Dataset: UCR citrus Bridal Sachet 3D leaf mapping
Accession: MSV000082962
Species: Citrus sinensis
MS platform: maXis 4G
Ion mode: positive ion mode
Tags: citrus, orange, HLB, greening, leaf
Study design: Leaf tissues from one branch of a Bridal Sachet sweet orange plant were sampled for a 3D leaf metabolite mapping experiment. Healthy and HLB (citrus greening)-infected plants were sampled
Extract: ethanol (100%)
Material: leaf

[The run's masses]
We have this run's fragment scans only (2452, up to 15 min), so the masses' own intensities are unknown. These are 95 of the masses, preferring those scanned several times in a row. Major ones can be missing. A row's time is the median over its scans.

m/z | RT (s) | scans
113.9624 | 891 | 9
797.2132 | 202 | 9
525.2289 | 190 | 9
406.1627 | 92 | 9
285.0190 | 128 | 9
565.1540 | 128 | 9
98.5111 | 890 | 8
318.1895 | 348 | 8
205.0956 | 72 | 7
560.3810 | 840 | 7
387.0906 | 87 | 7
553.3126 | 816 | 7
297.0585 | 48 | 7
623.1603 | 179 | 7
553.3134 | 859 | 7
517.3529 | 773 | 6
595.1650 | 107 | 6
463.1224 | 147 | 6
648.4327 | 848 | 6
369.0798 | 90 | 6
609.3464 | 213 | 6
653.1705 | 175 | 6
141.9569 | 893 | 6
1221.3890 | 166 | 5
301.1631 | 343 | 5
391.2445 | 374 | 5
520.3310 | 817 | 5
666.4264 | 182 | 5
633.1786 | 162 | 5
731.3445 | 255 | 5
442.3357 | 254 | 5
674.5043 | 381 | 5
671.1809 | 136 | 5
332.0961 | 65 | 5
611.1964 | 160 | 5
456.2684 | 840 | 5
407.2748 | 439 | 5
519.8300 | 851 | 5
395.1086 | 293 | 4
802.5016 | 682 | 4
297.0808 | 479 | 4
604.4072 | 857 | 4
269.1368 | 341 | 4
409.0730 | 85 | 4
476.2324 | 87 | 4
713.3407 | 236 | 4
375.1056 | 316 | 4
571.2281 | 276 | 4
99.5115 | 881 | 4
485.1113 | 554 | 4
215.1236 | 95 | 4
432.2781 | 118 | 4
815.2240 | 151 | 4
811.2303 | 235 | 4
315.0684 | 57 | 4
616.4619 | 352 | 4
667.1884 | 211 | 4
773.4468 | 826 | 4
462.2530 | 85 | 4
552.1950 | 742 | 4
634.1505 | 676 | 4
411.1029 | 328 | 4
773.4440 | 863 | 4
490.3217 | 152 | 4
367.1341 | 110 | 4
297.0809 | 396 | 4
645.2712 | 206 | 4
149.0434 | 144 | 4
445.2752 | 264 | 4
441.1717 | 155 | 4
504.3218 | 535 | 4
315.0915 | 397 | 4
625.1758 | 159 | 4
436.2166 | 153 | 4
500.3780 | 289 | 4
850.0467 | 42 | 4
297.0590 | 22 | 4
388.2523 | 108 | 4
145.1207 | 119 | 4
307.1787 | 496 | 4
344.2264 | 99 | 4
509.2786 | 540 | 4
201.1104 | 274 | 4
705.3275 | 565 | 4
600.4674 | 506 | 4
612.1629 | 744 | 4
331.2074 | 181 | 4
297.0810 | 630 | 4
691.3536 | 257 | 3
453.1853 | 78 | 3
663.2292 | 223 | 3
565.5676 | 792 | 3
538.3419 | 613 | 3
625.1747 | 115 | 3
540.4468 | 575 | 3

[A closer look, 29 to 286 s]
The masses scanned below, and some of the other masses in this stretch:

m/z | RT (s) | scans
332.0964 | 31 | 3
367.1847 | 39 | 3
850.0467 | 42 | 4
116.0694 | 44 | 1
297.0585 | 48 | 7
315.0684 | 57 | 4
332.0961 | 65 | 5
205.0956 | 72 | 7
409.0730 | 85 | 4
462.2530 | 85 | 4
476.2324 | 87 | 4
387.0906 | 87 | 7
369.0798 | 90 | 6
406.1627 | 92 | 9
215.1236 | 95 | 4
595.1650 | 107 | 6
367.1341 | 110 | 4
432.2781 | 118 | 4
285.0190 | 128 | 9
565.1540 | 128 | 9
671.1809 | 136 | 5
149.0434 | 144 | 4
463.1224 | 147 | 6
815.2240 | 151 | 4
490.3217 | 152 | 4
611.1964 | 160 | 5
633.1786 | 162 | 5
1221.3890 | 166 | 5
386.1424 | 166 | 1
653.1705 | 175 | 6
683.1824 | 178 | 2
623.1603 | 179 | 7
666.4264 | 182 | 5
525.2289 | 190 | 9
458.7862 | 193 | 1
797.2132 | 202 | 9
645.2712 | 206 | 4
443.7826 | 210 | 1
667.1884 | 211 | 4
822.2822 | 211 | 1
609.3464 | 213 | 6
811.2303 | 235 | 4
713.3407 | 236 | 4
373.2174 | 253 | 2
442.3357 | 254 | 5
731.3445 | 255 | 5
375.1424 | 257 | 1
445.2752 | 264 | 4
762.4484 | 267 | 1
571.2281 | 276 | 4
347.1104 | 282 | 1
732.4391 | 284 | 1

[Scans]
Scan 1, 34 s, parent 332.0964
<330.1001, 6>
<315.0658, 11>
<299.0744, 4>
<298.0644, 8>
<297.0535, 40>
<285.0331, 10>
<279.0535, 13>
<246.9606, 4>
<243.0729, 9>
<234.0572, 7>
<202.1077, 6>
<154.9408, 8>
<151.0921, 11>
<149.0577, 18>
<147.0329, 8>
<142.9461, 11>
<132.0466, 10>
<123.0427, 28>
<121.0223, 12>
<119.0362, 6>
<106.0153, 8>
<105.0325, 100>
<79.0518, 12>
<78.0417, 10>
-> Ion C13H18NO9+, likely [M+NH4]+ of C13H14O9; structure open. A better scan would help confirm this.
Annotated peaks: 105.0325 C7H5O+; 123.0427 C7H7O2+; 149.0577 C9H9O2+; 202.1077 C9H16NO4+

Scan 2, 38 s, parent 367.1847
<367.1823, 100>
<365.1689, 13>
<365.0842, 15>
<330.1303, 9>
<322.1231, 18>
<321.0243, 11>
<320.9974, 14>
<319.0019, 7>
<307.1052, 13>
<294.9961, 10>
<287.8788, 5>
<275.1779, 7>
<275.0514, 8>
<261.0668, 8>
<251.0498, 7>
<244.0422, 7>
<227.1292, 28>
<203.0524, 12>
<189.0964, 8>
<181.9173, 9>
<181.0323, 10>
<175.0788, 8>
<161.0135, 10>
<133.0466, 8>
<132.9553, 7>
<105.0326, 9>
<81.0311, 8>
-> Ion formula C18H27N2O6+; adduct and structure open. A better scan would help confirm this.

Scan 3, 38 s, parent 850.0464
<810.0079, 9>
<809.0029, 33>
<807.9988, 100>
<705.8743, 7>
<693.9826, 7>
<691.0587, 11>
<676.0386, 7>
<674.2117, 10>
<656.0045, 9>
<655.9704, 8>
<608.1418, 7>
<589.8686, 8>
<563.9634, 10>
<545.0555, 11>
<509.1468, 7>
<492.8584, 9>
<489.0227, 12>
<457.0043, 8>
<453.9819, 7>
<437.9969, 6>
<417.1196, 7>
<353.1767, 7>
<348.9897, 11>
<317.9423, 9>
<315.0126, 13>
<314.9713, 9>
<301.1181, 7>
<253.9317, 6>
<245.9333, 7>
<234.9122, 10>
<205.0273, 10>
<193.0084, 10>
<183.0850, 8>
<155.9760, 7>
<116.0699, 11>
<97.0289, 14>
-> Losses from the precursor: C3H6 to 807.9988. Fragments with one fitting formula: 116.0699 C5H10NO2+.

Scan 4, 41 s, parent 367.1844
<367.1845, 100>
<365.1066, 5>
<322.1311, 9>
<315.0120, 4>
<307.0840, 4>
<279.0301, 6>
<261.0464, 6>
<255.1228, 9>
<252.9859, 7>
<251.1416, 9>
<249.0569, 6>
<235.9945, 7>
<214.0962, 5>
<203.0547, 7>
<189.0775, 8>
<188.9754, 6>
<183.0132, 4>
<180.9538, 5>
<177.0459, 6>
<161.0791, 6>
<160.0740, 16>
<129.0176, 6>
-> Ion formula C18H27N2O6+; adduct and structure open. A better scan would help confirm this.

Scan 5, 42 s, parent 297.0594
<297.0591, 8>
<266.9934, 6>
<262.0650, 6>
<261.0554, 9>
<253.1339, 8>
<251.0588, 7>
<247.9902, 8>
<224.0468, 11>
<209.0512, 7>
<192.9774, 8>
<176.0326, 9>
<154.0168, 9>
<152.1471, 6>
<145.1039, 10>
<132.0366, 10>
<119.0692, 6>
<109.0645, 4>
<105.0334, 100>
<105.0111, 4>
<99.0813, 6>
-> Ion C13H13O8+, likely [M+H]+ of C13H12O8; structure open. A better scan would help confirm this.
Annotated peaks: 105.0334 C7H5O+; 109.0645 C7H9O+; 297.0591 C13H13O8+ (precursor)
Ranked candidates for C13H12O8 [M+H]+: 2-(2-benzoyloxy-2-oxoethyl)-2-hydroxybutanedioic acid, O=C(O)CC(O)(CC(=O)OC(=O)c1ccccc1)C(=O)O, p=8%; 2-benzoyloxypropane-1,2,3-tricarboxylic acid, O=C(O)CC(CC(=O)O)(OC(=O)c1ccccc1)C(=O)O, p=5%; not listed, p=87%

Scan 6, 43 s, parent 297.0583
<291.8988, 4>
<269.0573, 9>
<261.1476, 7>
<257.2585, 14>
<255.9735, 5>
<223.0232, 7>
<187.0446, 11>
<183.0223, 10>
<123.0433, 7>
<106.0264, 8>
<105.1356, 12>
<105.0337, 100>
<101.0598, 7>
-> Ion C13H13O8+, likely [M+H]+ of C13H12O8; structure open. A better scan would help confirm this.
Annotated peaks: 101.0598 C5H9O2+; 105.0337 C7H5O+; 123.0433 C7H7O2+; 223.0232 C10H7O6+ (loss of C3H6O2)
Ranked candidates for C13H12O8 [M+H]+: 2-(2-benzoyloxy-2-oxoethyl)-2-hydroxybutanedioic acid, O=C(O)CC(O)(CC(=O)OC(=O)c1ccccc1)C(=O)O, p=7%; 2-benzoyloxypropane-1,2,3-tricarboxylic acid, O=C(O)CC(CC(=O)O)(OC(=O)c1ccccc1)C(=O)O, p=5%; not listed, p=88%

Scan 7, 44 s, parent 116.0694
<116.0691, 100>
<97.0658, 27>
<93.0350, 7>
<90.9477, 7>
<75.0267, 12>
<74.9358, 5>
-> Best ion formula, uncertain: C5H10NO2+. A better scan would help confirm this.

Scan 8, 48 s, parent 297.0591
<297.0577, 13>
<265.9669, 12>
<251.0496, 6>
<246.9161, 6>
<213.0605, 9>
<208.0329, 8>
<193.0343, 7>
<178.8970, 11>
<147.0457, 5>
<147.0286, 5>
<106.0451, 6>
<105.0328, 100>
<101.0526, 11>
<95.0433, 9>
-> Ion C13H13O8+, likely [M+H]+ of C13H12O8; structure open. A better scan would help confirm this.
Annotated peaks: 105.0328 C7H5O+; 147.0286 C5H7O5+; 193.0343 C6H9O7+; 297.0577 C13H13O8+ (precursor)
Ranked candidates for C13H12O8 [M+H]+: 2-(2-benzoyloxy-2-oxoethyl)-2-hydroxybutanedioic acid, O=C(O)CC(O)(CC(=O)OC(=O)c1ccccc1)C(=O)O, p=8%; 2-benzoyloxypropane-1,2,3-tricarboxylic acid, O=C(O)CC(CC(=O)O)(OC(=O)c1ccccc1)C(=O)O, p=5%; not listed, p=87%

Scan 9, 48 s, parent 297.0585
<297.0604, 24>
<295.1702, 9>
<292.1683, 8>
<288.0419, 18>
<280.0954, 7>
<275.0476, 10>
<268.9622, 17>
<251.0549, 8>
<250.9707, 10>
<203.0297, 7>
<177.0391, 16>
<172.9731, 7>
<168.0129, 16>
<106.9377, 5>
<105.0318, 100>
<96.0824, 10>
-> Ion C13H13O8+, likely [M+H]+ of C13H12O8; structure open. A better scan would help confirm this.
Annotated peaks: 105.0318 C7H5O+; 177.0391 C6H9O6+; 251.0549 C12H11O6+ (loss of CH2O2); 297.0604 C13H13O8+ (precursor)
Ranked candidates for C13H12O8 [M+H]+: 2-(2-benzoyloxy-2-oxoethyl)-2-hydroxybutanedioic acid, O=C(O)CC(O)(CC(=O)OC(=O)c1ccccc1)C(=O)O, p=8%; 2-benzoyloxypropane-1,2,3-tricarboxylic acid, O=C(O)CC(CC(=O)O)(OC(=O)c1ccccc1)C(=O)O, p=5%; not listed, p=87%

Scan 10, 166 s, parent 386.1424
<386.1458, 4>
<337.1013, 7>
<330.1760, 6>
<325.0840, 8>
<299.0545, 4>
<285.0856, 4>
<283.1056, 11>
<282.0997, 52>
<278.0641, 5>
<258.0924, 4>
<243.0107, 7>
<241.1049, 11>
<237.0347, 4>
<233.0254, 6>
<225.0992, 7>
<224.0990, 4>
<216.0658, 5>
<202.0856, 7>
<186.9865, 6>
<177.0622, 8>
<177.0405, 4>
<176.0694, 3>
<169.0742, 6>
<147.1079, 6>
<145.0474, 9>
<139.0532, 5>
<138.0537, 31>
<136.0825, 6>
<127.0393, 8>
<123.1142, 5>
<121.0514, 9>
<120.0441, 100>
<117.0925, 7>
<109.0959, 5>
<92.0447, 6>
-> Ion C17H24NO9+, likely [M+H]+ of C17H23NO9; structure open. Class: Benzene and substituted derivatives. A better scan would help confirm this.
Annotated peaks: 120.0441 C7H6NO+; 127.0393 C6H7O3+; 138.0537 C7H8NO2+; 139.0532 C11H7+; 202.0856 C12H12NO2+; 241.1049 C12H17O5+; 243.0107 C9H7O8+; 386.1458 C17H24NO9+ (precursor)

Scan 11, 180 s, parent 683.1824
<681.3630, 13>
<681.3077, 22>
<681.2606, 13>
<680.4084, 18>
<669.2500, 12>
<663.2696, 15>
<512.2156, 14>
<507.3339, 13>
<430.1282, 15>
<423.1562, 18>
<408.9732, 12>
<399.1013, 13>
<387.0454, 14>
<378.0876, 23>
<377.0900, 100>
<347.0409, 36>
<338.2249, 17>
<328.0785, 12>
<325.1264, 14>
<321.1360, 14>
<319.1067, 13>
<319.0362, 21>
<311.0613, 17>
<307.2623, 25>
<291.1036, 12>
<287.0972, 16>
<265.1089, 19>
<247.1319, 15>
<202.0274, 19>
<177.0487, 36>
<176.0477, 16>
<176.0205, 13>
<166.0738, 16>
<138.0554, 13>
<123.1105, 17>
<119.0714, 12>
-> Best ion formula, uncertain: C30H35O18+.

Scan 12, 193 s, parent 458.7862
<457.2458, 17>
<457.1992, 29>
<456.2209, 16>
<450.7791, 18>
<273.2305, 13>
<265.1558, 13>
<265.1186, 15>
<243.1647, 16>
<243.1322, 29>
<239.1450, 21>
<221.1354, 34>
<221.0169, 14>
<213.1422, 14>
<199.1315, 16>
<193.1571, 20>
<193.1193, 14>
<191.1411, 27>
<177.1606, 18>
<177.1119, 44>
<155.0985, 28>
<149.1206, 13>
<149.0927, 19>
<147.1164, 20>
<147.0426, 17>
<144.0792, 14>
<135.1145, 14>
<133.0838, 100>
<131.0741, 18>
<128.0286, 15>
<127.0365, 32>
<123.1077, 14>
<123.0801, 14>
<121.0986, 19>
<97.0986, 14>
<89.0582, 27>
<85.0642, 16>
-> Fragments with one fitting formula: 147.1164 C11H15+, 89.0582 C4H9O2+. Possible markers: 89.0582 (polyethylene glycol unit).

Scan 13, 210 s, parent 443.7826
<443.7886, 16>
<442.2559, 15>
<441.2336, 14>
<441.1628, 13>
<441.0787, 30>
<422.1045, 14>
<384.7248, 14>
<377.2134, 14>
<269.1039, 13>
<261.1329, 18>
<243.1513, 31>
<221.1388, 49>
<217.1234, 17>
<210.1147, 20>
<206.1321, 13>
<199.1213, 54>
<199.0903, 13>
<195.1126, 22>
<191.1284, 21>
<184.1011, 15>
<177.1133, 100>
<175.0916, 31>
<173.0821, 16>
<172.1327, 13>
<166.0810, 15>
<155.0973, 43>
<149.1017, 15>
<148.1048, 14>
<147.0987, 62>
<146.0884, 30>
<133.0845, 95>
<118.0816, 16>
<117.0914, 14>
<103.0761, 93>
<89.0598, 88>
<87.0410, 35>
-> Fragments with one fitting formula: 103.0761 C5H11O2+, 89.0598 C4H9O2+. Possible markers: 89.0598 (polyethylene glycol unit).

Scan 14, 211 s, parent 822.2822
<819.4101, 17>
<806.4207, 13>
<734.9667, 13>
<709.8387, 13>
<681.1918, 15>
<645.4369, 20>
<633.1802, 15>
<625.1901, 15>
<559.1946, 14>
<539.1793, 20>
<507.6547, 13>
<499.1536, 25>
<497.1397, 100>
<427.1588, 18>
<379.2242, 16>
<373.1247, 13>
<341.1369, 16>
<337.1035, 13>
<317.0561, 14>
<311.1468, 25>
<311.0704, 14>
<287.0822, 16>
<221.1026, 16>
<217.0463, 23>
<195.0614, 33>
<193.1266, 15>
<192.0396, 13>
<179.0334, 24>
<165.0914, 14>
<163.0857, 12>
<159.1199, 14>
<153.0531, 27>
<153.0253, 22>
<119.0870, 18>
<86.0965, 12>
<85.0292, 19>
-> Fragments with one fitting formula: 86.0965 C5H12N+, 85.0292 C4H5O2+.

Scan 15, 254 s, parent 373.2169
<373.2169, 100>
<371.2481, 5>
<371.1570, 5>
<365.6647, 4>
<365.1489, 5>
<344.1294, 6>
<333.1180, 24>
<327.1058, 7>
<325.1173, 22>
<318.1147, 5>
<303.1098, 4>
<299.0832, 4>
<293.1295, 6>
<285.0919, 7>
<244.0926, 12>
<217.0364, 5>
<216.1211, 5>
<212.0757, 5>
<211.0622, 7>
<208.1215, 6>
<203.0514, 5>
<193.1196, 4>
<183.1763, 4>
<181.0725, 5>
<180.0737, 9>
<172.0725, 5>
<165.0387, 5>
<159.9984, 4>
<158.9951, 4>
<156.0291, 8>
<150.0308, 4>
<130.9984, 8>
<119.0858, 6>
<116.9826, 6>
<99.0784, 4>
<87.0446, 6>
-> Fragments with one fitting formula: 119.0858 C9H11+, 87.0446 C4H7O2+.

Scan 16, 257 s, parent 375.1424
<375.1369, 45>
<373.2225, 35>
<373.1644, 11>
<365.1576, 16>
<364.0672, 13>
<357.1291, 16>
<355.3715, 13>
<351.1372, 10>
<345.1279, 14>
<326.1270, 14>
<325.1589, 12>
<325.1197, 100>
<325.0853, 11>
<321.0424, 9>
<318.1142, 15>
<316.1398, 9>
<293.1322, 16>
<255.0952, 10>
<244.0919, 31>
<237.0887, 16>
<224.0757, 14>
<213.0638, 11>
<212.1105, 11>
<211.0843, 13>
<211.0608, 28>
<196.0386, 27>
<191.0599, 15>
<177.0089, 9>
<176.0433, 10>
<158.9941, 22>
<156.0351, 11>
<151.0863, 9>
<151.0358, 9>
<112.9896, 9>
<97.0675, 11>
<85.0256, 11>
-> Ion formula C20H23O7+; adduct and structure open. A better scan would help confirm this. Much of the strong signal is not assigned to this ion.

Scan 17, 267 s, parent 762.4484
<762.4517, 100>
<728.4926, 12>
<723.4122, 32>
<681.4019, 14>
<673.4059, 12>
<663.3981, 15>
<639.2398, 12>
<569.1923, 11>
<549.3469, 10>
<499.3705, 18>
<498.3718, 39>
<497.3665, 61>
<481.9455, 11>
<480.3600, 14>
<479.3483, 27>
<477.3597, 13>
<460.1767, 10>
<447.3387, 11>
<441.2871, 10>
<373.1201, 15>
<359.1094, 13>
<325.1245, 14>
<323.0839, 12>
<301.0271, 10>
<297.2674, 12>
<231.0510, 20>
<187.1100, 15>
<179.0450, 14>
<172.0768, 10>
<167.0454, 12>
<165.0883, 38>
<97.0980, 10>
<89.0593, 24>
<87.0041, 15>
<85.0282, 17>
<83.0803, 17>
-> Fragments with one fitting formula: 89.0593 C4H9O2+, 85.0282 C4H5O2+. Possible markers: 89.0593 (polyethylene glycol unit).

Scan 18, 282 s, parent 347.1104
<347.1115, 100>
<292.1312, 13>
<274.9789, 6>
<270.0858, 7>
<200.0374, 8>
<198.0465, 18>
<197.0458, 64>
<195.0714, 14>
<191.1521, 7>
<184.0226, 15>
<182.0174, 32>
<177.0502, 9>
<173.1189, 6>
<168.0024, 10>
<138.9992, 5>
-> Best ion formula, uncertain: C18H19O7+. A better scan would help confirm this.

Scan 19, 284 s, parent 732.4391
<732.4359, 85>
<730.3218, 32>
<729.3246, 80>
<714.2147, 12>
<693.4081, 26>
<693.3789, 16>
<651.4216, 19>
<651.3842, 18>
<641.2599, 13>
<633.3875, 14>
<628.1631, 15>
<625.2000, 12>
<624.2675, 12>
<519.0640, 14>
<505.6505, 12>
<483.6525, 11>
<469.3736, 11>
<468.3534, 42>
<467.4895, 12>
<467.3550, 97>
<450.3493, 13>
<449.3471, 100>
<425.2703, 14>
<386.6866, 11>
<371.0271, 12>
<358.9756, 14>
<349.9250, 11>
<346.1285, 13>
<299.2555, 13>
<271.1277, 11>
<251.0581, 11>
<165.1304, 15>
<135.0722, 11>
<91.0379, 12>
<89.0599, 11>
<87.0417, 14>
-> Fragments with one fitting formula: 91.0379 C3H7O3+, 89.0599 C4H9O2+.

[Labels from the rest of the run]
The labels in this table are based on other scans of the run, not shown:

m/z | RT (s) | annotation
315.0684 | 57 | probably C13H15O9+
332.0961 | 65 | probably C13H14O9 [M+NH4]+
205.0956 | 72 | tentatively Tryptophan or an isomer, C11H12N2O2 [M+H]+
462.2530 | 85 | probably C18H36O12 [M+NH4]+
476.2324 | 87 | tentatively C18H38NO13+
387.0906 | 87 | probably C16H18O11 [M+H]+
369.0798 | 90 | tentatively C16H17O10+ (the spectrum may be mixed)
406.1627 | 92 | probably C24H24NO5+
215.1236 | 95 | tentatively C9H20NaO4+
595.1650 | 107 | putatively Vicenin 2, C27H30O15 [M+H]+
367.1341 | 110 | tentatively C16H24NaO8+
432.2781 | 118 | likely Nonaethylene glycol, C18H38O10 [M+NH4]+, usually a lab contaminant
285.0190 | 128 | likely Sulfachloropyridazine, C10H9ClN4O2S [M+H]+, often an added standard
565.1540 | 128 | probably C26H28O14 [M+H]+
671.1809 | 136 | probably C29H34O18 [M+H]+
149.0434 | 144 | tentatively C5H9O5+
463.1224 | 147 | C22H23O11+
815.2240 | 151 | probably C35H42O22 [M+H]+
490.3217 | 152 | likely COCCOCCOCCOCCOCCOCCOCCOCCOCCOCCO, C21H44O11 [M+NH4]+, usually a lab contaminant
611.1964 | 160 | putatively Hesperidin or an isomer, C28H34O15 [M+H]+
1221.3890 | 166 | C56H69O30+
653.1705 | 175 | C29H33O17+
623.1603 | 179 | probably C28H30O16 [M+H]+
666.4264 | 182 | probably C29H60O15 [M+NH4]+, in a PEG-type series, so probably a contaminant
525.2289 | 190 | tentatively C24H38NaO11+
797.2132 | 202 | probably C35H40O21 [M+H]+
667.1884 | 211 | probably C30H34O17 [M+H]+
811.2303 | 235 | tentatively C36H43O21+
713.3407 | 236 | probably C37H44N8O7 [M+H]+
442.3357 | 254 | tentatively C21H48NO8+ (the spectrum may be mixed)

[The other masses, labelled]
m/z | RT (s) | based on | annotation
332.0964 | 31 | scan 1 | probably C13H14O9 [M+NH4]+
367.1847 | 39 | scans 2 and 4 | probably C18H27N2O6+
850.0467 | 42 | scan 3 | unlabelled
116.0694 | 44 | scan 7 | tentatively C5H10NO2+
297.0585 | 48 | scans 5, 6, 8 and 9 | probably C13H12O8 [M+H]+
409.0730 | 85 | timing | probably [M+Na]+ of the molecule that gives 387.0906 (C16H18O11)
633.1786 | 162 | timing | probably [M+Na]+ of the molecule that gives 611.1964 (putatively Hesperidin or an isomer)
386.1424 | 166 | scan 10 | probably C17H23NO9 [M+H]+
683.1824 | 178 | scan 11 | tentatively C30H35O18+
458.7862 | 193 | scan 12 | unlabelled
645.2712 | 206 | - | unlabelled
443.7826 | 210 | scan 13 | unlabelled
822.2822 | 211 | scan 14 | unlabelled
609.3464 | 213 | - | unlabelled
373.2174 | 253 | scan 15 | unlabelled
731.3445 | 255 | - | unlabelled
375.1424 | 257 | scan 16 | probably C20H23O7+ (the spectrum may be mixed)
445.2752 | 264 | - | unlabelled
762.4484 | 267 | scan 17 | unlabelled
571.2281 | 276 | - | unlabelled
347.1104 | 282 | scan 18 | tentatively C18H19O7+
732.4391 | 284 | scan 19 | unlabelled

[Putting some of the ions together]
- At 87 s, 2 masses probably come from one molecule, C16H18O11: 387.0906 [M+H]+ and 409.0730 [M+Na]+.
- At 160 s, 2 masses probably come from one molecule, putatively Hesperidin or an isomer (C28H34O15): 611.1964 [M+H]+ and 633.1786 [M+Na]+.